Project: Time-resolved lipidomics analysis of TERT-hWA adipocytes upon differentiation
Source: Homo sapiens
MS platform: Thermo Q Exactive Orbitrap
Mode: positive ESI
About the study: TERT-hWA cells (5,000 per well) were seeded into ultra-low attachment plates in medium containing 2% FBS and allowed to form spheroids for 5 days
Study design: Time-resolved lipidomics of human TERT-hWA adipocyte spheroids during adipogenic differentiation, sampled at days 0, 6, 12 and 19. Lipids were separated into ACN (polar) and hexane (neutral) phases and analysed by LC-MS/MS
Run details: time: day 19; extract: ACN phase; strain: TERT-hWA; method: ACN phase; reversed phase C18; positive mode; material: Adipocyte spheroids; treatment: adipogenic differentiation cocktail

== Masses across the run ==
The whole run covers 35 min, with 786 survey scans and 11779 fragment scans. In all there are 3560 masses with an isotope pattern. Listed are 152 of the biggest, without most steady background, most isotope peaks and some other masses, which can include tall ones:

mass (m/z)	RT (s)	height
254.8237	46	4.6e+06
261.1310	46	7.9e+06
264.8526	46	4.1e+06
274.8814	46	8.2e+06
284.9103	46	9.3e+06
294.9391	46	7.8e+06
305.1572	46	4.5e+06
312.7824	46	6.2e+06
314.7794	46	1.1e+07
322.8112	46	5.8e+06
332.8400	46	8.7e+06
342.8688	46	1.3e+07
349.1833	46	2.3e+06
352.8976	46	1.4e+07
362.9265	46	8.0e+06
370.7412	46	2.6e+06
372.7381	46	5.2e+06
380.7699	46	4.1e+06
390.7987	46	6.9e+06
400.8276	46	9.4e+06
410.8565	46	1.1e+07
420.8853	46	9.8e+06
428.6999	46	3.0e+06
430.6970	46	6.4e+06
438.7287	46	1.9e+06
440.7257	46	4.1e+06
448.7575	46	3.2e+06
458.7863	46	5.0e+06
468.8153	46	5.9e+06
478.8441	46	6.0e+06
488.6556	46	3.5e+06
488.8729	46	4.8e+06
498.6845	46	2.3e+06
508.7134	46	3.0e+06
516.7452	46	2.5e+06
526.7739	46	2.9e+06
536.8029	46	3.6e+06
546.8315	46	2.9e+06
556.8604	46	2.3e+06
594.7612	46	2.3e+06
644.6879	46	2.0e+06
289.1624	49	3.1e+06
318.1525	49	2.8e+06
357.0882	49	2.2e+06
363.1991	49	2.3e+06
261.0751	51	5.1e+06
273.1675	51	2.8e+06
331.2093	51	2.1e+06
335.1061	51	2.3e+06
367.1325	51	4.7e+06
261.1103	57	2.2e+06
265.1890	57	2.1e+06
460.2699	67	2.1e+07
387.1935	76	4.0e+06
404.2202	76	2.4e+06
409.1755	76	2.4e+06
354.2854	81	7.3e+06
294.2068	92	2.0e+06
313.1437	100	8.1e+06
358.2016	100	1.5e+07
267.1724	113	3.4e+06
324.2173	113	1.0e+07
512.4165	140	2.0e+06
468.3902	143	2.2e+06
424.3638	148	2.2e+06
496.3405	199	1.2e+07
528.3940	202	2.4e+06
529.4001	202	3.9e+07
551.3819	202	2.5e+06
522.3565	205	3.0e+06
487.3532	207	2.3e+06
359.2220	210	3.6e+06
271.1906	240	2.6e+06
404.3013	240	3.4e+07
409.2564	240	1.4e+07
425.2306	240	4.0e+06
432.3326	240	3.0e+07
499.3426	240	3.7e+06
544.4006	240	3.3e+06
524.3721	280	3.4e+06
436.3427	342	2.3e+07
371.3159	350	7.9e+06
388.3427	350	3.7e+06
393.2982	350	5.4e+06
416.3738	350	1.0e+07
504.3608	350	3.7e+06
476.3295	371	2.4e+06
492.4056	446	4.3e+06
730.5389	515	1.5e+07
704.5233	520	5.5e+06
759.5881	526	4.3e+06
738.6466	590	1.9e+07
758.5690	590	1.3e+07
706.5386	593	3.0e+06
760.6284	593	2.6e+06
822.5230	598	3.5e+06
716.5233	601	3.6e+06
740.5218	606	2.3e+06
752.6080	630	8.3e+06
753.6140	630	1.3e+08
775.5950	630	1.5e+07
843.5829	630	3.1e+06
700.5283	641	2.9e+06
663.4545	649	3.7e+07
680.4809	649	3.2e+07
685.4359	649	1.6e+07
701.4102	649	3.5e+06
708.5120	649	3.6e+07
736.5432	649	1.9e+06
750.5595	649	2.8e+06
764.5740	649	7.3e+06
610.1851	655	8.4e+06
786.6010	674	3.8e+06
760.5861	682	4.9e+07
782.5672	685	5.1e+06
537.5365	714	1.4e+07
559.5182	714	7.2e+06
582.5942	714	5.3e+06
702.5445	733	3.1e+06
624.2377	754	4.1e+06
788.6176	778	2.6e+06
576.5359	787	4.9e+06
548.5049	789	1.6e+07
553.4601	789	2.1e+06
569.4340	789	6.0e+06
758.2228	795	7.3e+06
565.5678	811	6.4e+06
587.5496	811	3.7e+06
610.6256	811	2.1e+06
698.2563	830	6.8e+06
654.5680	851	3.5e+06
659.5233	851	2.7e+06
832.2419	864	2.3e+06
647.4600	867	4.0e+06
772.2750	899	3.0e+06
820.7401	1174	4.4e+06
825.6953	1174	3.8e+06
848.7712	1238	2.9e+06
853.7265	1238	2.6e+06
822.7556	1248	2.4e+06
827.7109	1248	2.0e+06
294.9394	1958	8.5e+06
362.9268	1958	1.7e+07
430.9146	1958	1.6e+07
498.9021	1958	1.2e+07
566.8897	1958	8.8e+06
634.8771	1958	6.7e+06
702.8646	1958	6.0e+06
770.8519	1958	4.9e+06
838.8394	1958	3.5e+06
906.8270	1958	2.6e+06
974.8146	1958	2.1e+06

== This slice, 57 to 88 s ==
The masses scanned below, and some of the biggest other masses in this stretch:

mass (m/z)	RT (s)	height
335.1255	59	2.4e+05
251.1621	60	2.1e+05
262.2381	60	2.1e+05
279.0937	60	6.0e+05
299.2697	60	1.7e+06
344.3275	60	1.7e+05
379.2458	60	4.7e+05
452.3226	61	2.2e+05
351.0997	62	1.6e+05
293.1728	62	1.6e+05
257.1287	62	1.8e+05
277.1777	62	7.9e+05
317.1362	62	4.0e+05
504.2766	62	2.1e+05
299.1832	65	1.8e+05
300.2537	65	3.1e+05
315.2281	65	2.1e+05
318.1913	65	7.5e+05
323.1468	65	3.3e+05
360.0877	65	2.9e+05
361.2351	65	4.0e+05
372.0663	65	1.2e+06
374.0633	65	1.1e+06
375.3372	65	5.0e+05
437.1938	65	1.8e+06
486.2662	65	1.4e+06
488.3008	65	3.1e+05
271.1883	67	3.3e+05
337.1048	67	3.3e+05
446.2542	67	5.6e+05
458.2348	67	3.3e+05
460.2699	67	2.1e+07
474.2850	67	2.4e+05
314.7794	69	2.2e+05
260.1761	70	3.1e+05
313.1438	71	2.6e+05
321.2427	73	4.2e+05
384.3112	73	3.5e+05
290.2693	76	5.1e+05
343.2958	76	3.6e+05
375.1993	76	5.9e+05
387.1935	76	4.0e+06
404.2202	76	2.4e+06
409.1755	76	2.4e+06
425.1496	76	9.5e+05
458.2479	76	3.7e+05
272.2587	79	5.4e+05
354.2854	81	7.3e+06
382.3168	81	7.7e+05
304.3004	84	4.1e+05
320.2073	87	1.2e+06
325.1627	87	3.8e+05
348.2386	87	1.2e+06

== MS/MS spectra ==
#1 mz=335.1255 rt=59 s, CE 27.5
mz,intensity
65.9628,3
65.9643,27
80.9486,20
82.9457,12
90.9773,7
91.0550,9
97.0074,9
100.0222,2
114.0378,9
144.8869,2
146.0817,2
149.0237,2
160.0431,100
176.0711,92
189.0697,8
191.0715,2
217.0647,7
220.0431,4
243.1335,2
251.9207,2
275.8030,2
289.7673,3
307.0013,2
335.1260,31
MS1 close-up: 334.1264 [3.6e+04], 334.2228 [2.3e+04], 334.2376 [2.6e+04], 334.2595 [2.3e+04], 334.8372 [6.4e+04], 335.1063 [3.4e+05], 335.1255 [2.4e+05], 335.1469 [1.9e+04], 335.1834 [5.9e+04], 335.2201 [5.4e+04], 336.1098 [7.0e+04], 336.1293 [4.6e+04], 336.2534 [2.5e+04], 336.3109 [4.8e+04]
Ion formula C19H20NaO4+; adduct and structure open. Another ion of the same compound would help confirm this. Much of the strong signal is not assigned to this ion. The spectrum may be mixed.

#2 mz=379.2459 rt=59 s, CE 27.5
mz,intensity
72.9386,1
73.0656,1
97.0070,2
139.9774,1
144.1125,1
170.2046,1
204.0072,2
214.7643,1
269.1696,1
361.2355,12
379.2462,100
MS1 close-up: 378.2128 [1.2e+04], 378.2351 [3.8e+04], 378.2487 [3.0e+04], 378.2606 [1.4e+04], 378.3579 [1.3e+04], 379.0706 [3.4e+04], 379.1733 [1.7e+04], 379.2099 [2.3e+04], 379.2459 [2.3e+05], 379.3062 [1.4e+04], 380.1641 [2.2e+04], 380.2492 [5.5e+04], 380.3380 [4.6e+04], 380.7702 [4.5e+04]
Neutral losses: H2O to 361.2355. Candidate ion formulas, none certain: C20H36NaO5+, score 0.10. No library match.

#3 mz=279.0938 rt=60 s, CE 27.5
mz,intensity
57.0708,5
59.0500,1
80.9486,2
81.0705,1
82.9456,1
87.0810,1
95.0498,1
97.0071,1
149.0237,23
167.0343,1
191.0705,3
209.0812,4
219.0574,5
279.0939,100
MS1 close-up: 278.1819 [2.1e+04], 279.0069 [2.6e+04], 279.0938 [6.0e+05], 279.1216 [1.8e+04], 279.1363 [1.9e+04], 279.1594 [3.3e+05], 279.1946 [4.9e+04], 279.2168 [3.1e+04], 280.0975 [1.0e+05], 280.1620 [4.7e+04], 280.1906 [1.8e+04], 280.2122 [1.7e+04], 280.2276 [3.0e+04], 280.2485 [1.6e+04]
Ion formula probably C18H16OP+.

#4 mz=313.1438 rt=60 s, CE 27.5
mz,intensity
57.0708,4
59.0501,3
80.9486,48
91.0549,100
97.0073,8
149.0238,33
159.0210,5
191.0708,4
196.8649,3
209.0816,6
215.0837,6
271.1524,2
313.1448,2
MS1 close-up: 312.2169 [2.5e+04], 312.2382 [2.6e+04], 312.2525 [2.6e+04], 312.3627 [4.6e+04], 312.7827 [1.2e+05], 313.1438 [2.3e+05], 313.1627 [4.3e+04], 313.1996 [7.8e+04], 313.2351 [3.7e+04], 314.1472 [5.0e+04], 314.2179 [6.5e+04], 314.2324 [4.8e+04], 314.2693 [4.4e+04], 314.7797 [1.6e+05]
Likely Benzyl butyl phthalate, CCCCOC(=O)c1ccccc1C(=O)OCc1ccccc1 or a close isomer (C19H20O4, [M+H]+). The spectrum may be mixed.
Annotated peaks: 91.0549 C7H7+ | 149.0238 C8H5O3+ | 209.0816 C11H13O4+ | 313.1448 precursor

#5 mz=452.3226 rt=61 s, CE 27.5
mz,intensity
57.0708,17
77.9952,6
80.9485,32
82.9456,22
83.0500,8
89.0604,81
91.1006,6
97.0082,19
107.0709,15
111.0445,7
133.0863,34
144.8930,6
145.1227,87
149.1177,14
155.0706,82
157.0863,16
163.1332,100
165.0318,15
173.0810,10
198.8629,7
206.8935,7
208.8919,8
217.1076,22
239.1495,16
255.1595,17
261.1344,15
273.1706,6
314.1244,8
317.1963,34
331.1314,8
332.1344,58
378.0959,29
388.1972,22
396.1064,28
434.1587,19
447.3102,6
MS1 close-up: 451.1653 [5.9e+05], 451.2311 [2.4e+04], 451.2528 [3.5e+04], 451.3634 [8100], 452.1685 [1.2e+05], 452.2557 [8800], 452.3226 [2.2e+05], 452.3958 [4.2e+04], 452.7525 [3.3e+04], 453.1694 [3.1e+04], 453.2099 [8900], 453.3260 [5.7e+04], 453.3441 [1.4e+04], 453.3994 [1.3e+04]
Likely Bis[2-(2-butoxyethoxy)ethyl] hexandioate, CCCCOCCOCCOC(=O)CCCCC(=O)OCCOCCOCCCC or a close isomer (C22H42O8, [M+NH4]+).
Annotated peaks: 57.0708 C4H9+ | 83.0500 C5H7O+ | 89.0604 C4H9O2+ | 107.0709 C4H11O3+ | 111.0445 C6H7O2+ | 133.0863 C6H13O3+ | 145.1227 C8H17O2+ | 149.1177 C7H17O3+ | 155.0706 C8H11O3+ | 157.0863 C8H13O3+ | 163.1332 C8H19O3+ | 173.0810 C8H13O4+ | 217.1076 C10H17O5+ | 239.1495 C10H23O6+
Candidates for C22H42O8 [M+NH4]+, with the chance of each: Bis[2-(2-butoxyethoxy)ethyl] hexandioate, CCCCOCCOCCOC(=O)CCCCC(=O)OCCOCCOCCCC 0.36 | other 0.64

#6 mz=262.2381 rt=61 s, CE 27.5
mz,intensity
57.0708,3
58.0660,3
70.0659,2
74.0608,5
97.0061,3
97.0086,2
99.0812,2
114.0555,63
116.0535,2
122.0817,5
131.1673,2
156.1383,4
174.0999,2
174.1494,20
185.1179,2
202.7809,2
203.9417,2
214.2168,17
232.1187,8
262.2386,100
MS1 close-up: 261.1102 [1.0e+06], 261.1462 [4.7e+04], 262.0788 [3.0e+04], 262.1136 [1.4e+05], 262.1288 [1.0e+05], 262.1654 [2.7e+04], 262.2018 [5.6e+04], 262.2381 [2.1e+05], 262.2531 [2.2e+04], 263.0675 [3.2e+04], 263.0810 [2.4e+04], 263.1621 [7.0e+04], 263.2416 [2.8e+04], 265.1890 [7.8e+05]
Ion formula probably C14H32NO3+. The spectrum may be mixed.

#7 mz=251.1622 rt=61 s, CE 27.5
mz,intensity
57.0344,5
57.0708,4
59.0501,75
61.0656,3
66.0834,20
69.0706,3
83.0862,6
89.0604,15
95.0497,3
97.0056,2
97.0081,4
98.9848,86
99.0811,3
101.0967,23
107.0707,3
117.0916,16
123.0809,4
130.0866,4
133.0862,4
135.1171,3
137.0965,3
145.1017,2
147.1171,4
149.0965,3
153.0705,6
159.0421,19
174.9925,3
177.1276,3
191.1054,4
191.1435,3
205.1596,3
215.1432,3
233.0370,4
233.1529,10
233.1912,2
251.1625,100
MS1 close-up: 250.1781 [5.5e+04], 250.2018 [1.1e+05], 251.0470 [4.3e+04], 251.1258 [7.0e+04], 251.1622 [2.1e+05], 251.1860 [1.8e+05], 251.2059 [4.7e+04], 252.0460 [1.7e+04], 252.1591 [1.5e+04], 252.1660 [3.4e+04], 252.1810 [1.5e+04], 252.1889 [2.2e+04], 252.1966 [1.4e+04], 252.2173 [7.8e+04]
By mass alone: 130.0866 C6H12NO2+, 117.0916 C6H13O2+, 101.0967 C6H13O+, 89.0604 C4H9O2+, 83.0862 C6H11+. No confident formula. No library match. The spectrum may be mixed.

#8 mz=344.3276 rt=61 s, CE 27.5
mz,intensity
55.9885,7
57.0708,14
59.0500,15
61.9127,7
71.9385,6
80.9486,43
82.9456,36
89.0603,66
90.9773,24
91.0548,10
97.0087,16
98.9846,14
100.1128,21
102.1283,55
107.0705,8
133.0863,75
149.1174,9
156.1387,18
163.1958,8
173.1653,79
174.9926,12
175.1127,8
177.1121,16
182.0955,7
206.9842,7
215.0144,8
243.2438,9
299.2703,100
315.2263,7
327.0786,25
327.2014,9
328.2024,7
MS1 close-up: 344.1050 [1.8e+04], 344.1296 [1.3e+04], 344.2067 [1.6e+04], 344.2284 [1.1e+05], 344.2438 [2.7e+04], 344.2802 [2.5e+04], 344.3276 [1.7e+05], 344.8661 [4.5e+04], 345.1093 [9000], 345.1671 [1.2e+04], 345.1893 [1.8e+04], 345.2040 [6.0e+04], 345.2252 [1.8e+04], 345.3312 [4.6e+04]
Neutral losses: C2H7N to 299.2703. By mass alone: 173.1653 C9H21N2O+, 156.1387 C9H18NO+, 133.0863 C6H13O3+, 107.0705 C4H11O3+, 102.1283 C6H16N+, 100.1128 C6H14N+, 91.0548 C7H7+, 89.0603 C4H9O2+. No confident formula. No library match. The spectrum may be mixed.

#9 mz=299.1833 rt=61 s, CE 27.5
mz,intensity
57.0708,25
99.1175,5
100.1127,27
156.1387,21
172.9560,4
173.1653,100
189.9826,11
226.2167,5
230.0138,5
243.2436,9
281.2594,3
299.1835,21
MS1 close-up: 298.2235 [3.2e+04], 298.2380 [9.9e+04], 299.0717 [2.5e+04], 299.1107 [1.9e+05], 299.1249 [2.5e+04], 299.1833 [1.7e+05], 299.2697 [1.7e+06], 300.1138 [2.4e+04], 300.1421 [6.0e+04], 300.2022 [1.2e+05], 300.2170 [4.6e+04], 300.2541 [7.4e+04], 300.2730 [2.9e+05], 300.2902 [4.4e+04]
By mass alone: 173.1653 C9H21N2O+, 156.1387 C9H18NO+, 100.1127 C6H14N+. Candidate ion formulas, none certain: C12H23N6O3+, score 0.38. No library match. The spectrum may be mixed.

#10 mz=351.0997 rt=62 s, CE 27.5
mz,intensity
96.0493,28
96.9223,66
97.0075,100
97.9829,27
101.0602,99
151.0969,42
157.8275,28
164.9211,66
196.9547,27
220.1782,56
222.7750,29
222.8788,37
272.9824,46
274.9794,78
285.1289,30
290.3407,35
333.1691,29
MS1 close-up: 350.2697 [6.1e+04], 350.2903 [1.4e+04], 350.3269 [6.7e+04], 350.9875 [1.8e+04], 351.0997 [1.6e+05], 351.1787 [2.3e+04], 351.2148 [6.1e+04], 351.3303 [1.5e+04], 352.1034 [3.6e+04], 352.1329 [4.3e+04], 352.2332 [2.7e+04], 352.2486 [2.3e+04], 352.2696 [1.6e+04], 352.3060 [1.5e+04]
Ion formula C19H20KO4+; adduct and structure open. Another ion of the same compound would help confirm this. The spectrum may be mixed.

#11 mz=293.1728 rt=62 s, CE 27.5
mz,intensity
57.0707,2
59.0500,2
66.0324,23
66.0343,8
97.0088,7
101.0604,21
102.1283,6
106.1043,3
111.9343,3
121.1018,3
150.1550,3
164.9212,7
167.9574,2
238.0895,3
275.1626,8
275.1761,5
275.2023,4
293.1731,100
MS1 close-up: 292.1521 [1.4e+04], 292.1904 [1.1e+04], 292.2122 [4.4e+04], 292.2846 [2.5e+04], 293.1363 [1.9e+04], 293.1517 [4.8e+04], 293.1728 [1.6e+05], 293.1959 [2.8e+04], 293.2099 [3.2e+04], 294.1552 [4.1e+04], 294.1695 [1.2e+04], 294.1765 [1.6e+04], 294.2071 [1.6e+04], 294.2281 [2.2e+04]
Ion formula probably C15H26NaO4+. This spectrum alone may not be enough to confirm it.

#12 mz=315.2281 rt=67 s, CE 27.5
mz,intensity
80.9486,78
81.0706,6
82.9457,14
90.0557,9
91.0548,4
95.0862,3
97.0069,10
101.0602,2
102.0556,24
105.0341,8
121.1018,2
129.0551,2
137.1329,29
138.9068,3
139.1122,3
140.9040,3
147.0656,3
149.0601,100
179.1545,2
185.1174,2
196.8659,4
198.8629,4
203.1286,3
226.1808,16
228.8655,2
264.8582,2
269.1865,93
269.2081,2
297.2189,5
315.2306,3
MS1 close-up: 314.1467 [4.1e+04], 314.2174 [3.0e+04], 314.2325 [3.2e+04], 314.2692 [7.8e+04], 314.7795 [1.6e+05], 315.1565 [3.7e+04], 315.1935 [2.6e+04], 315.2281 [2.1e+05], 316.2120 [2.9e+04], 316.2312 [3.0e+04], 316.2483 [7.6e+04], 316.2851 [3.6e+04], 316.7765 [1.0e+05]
Ion formula probably C16H31N2O4+. The spectrum may be mixed.
Annotated peaks: 81.0706 C6H9+ | 90.0557 C3H8NO2+ | 102.0556 C4H8NO2+ | 105.0341 C7H5O+ | 137.1329 C10H17+ | 149.0601 C9H9O2+ | 226.1808 C13H24NO2+ loss of C3H7NO2 | 269.1865 C14H25N2O3+ loss of C2H6O | 297.2189 C16H29N2O3+ loss of H2O | 315.2306 precursor

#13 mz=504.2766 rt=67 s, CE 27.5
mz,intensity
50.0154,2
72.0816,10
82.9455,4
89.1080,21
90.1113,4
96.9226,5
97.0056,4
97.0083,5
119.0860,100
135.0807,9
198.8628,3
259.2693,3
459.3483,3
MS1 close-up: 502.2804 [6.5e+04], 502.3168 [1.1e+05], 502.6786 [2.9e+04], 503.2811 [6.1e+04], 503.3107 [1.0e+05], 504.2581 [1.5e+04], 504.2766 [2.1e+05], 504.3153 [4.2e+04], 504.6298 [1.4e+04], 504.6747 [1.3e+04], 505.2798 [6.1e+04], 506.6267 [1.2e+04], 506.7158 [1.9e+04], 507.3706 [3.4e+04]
By mass alone: 135.0807 C9H11O+, 119.0860 C9H11+, 89.1080 C4H13N2+. No confident formula. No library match.

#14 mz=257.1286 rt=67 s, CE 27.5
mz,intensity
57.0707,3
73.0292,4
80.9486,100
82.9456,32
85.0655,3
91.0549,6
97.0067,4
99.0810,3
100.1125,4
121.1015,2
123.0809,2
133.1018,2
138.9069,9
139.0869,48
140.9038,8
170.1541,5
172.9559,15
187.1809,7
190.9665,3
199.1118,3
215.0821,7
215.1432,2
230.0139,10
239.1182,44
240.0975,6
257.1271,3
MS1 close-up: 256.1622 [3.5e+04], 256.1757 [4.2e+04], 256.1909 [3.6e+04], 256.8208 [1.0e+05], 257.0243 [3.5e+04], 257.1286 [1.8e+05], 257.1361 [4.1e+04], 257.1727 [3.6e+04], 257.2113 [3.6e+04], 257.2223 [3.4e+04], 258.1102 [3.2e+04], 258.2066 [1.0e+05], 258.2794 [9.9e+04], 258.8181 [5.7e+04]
Ion formula C15H17N2O2+; adduct and structure open. A better scan would help confirm this. Much of the strong signal is not assigned to this ion. The spectrum may be mixed.

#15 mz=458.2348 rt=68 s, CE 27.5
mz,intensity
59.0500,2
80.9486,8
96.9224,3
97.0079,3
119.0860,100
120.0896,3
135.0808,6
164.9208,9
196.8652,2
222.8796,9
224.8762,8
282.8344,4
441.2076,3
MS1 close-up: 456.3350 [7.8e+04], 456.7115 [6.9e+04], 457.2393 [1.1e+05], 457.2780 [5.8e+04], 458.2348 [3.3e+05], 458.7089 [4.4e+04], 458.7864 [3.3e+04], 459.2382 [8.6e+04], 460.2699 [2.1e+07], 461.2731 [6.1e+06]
By mass alone: 135.0808 C9H11O+, 119.0860 C9H11+. No confident formula. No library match.

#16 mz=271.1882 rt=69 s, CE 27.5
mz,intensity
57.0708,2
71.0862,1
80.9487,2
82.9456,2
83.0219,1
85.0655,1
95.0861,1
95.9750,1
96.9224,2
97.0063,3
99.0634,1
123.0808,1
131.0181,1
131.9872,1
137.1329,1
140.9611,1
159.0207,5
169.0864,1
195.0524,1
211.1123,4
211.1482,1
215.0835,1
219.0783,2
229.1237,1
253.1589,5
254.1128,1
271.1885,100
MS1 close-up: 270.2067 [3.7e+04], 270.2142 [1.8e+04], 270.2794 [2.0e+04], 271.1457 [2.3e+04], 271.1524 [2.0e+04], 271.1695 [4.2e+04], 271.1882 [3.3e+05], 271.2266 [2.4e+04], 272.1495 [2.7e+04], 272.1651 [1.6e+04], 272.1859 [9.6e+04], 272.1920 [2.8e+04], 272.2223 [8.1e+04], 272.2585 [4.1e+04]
Ion formula C13H28NaO4+; adduct and structure open. Another ion of the same compound would help confirm this.

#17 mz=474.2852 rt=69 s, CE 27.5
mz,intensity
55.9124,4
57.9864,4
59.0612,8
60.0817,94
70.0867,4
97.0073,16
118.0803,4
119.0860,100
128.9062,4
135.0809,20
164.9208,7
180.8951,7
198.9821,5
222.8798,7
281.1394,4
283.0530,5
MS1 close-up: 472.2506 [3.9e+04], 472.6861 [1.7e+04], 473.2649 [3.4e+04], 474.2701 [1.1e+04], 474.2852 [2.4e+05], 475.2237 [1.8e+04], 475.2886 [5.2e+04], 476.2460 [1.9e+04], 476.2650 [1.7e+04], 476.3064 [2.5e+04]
By mass alone: 135.0809 C9H11O+, 119.0860 C9H11+. No confident formula. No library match.

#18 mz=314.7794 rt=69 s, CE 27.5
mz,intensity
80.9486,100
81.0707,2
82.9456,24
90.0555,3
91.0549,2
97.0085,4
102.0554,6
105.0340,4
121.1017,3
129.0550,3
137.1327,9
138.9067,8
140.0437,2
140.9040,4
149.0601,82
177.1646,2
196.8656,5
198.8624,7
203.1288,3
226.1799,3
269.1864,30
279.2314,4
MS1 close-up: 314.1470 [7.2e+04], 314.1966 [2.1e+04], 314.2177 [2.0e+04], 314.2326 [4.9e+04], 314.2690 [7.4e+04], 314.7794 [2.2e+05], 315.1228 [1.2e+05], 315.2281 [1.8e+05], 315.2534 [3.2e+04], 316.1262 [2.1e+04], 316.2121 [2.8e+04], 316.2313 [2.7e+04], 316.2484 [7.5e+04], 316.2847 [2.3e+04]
Likely inorganic or metal-containing ion. The spectrum may be mixed.

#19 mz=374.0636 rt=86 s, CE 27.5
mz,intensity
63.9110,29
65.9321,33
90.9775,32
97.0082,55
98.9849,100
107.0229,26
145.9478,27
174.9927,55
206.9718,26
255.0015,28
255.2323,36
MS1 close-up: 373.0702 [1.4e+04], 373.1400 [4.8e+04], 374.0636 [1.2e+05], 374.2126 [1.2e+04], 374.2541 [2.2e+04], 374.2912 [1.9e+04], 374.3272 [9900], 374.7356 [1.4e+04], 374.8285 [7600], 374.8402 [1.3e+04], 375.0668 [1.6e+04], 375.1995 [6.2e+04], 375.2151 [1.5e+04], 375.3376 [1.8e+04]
Likely inorganic or metal-containing ion. A better scan would help confirm this.

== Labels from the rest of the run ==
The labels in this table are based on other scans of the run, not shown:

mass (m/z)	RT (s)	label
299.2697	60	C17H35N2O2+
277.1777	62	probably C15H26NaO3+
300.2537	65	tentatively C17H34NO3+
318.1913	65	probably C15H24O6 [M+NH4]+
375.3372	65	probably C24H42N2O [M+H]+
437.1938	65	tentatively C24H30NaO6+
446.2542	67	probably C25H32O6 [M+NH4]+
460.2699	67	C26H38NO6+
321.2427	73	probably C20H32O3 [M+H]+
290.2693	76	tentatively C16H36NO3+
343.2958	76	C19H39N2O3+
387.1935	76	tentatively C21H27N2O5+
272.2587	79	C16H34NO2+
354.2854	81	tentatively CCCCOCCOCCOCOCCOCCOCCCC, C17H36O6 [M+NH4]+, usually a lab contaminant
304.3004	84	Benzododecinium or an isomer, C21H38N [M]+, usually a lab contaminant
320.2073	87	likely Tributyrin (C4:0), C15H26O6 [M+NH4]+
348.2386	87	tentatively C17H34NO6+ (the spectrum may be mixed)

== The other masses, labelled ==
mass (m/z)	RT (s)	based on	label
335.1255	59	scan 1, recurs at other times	probably C19H20NaO4+ (the spectrum may be mixed) (perhaps background, or a peak's tail)
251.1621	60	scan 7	not assigned
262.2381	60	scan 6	tentatively C14H32NO3+ (the spectrum may be mixed)
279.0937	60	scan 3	tentatively C18H16OP+
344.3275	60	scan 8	not assigned
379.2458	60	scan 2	not assigned
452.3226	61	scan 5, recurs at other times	likely Bis[2-(2-butoxyethoxy)ethyl] hexandioate or an isomer, C22H42O8 [M+NH4]+, usually a lab contaminant (perhaps background, or a peak's tail)
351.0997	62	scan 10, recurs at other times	probably C19H20KO4+ (the spectrum may be mixed) (perhaps background, or a peak's tail)
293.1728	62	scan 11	tentatively C15H26NaO4+
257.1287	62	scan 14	probably C15H17N2O2+ (the spectrum may be mixed)
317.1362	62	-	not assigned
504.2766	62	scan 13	not assigned
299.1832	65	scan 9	not assigned
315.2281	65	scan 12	tentatively C16H31N2O4+ (the spectrum may be mixed)
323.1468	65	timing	probably [M+Na]+ of the molecule that gives 318.1913 (C15H24O6)
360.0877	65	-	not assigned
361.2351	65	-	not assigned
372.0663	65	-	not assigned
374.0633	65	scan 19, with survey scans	probably an isotope peak of 372.0663
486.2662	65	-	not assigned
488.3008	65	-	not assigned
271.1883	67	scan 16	probably C13H28NaO4+
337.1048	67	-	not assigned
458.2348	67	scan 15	not assigned
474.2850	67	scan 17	not assigned
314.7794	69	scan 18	probably an inorganic or metal-containing ion
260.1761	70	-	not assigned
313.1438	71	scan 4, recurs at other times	likely Benzyl butyl phthalate or an isomer, C19H20O4 [M+H]+ (the spectrum may be mixed), usually a lab contaminant (perhaps background, or a peak's tail)
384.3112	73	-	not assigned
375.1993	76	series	likely a PEG-type polymer or detergent, in a series 44.026 Da apart in neutral mass
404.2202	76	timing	probably [M+NH4]+ of the molecule that gives 387.1935 (tentatively C21H26N2O5)
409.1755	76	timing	probably [M+Na]+ of the molecule that gives 387.1935 (tentatively C21H26N2O5)
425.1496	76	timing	probably [M+K]+ of the molecule that gives 387.1935 (tentatively C21H26N2O5)
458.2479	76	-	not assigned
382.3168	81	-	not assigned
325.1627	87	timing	probably [M+Na]+ of the molecule that gives 320.2073 (likely Tributyrin (C4:0))

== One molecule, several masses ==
- At 65 s, 2 masses probably come from one molecule, C15H24O6: 318.1913 [M+NH4]+ and 323.1468 [M+Na]+.
- At 76 s, 4 masses probably come from one molecule, C21H26N2O5: 387.1935 [M+H]+, 409.1755 [M+Na]+, 404.2202 [M+NH4]+ and 425.1496 [M+K]+.
- At 87 s, 2 masses probably come from one molecule, likely Tributyrin (C4:0) (C15H26O6): 320.2073 [M+NH4]+ and 325.1627 [M+Na]+.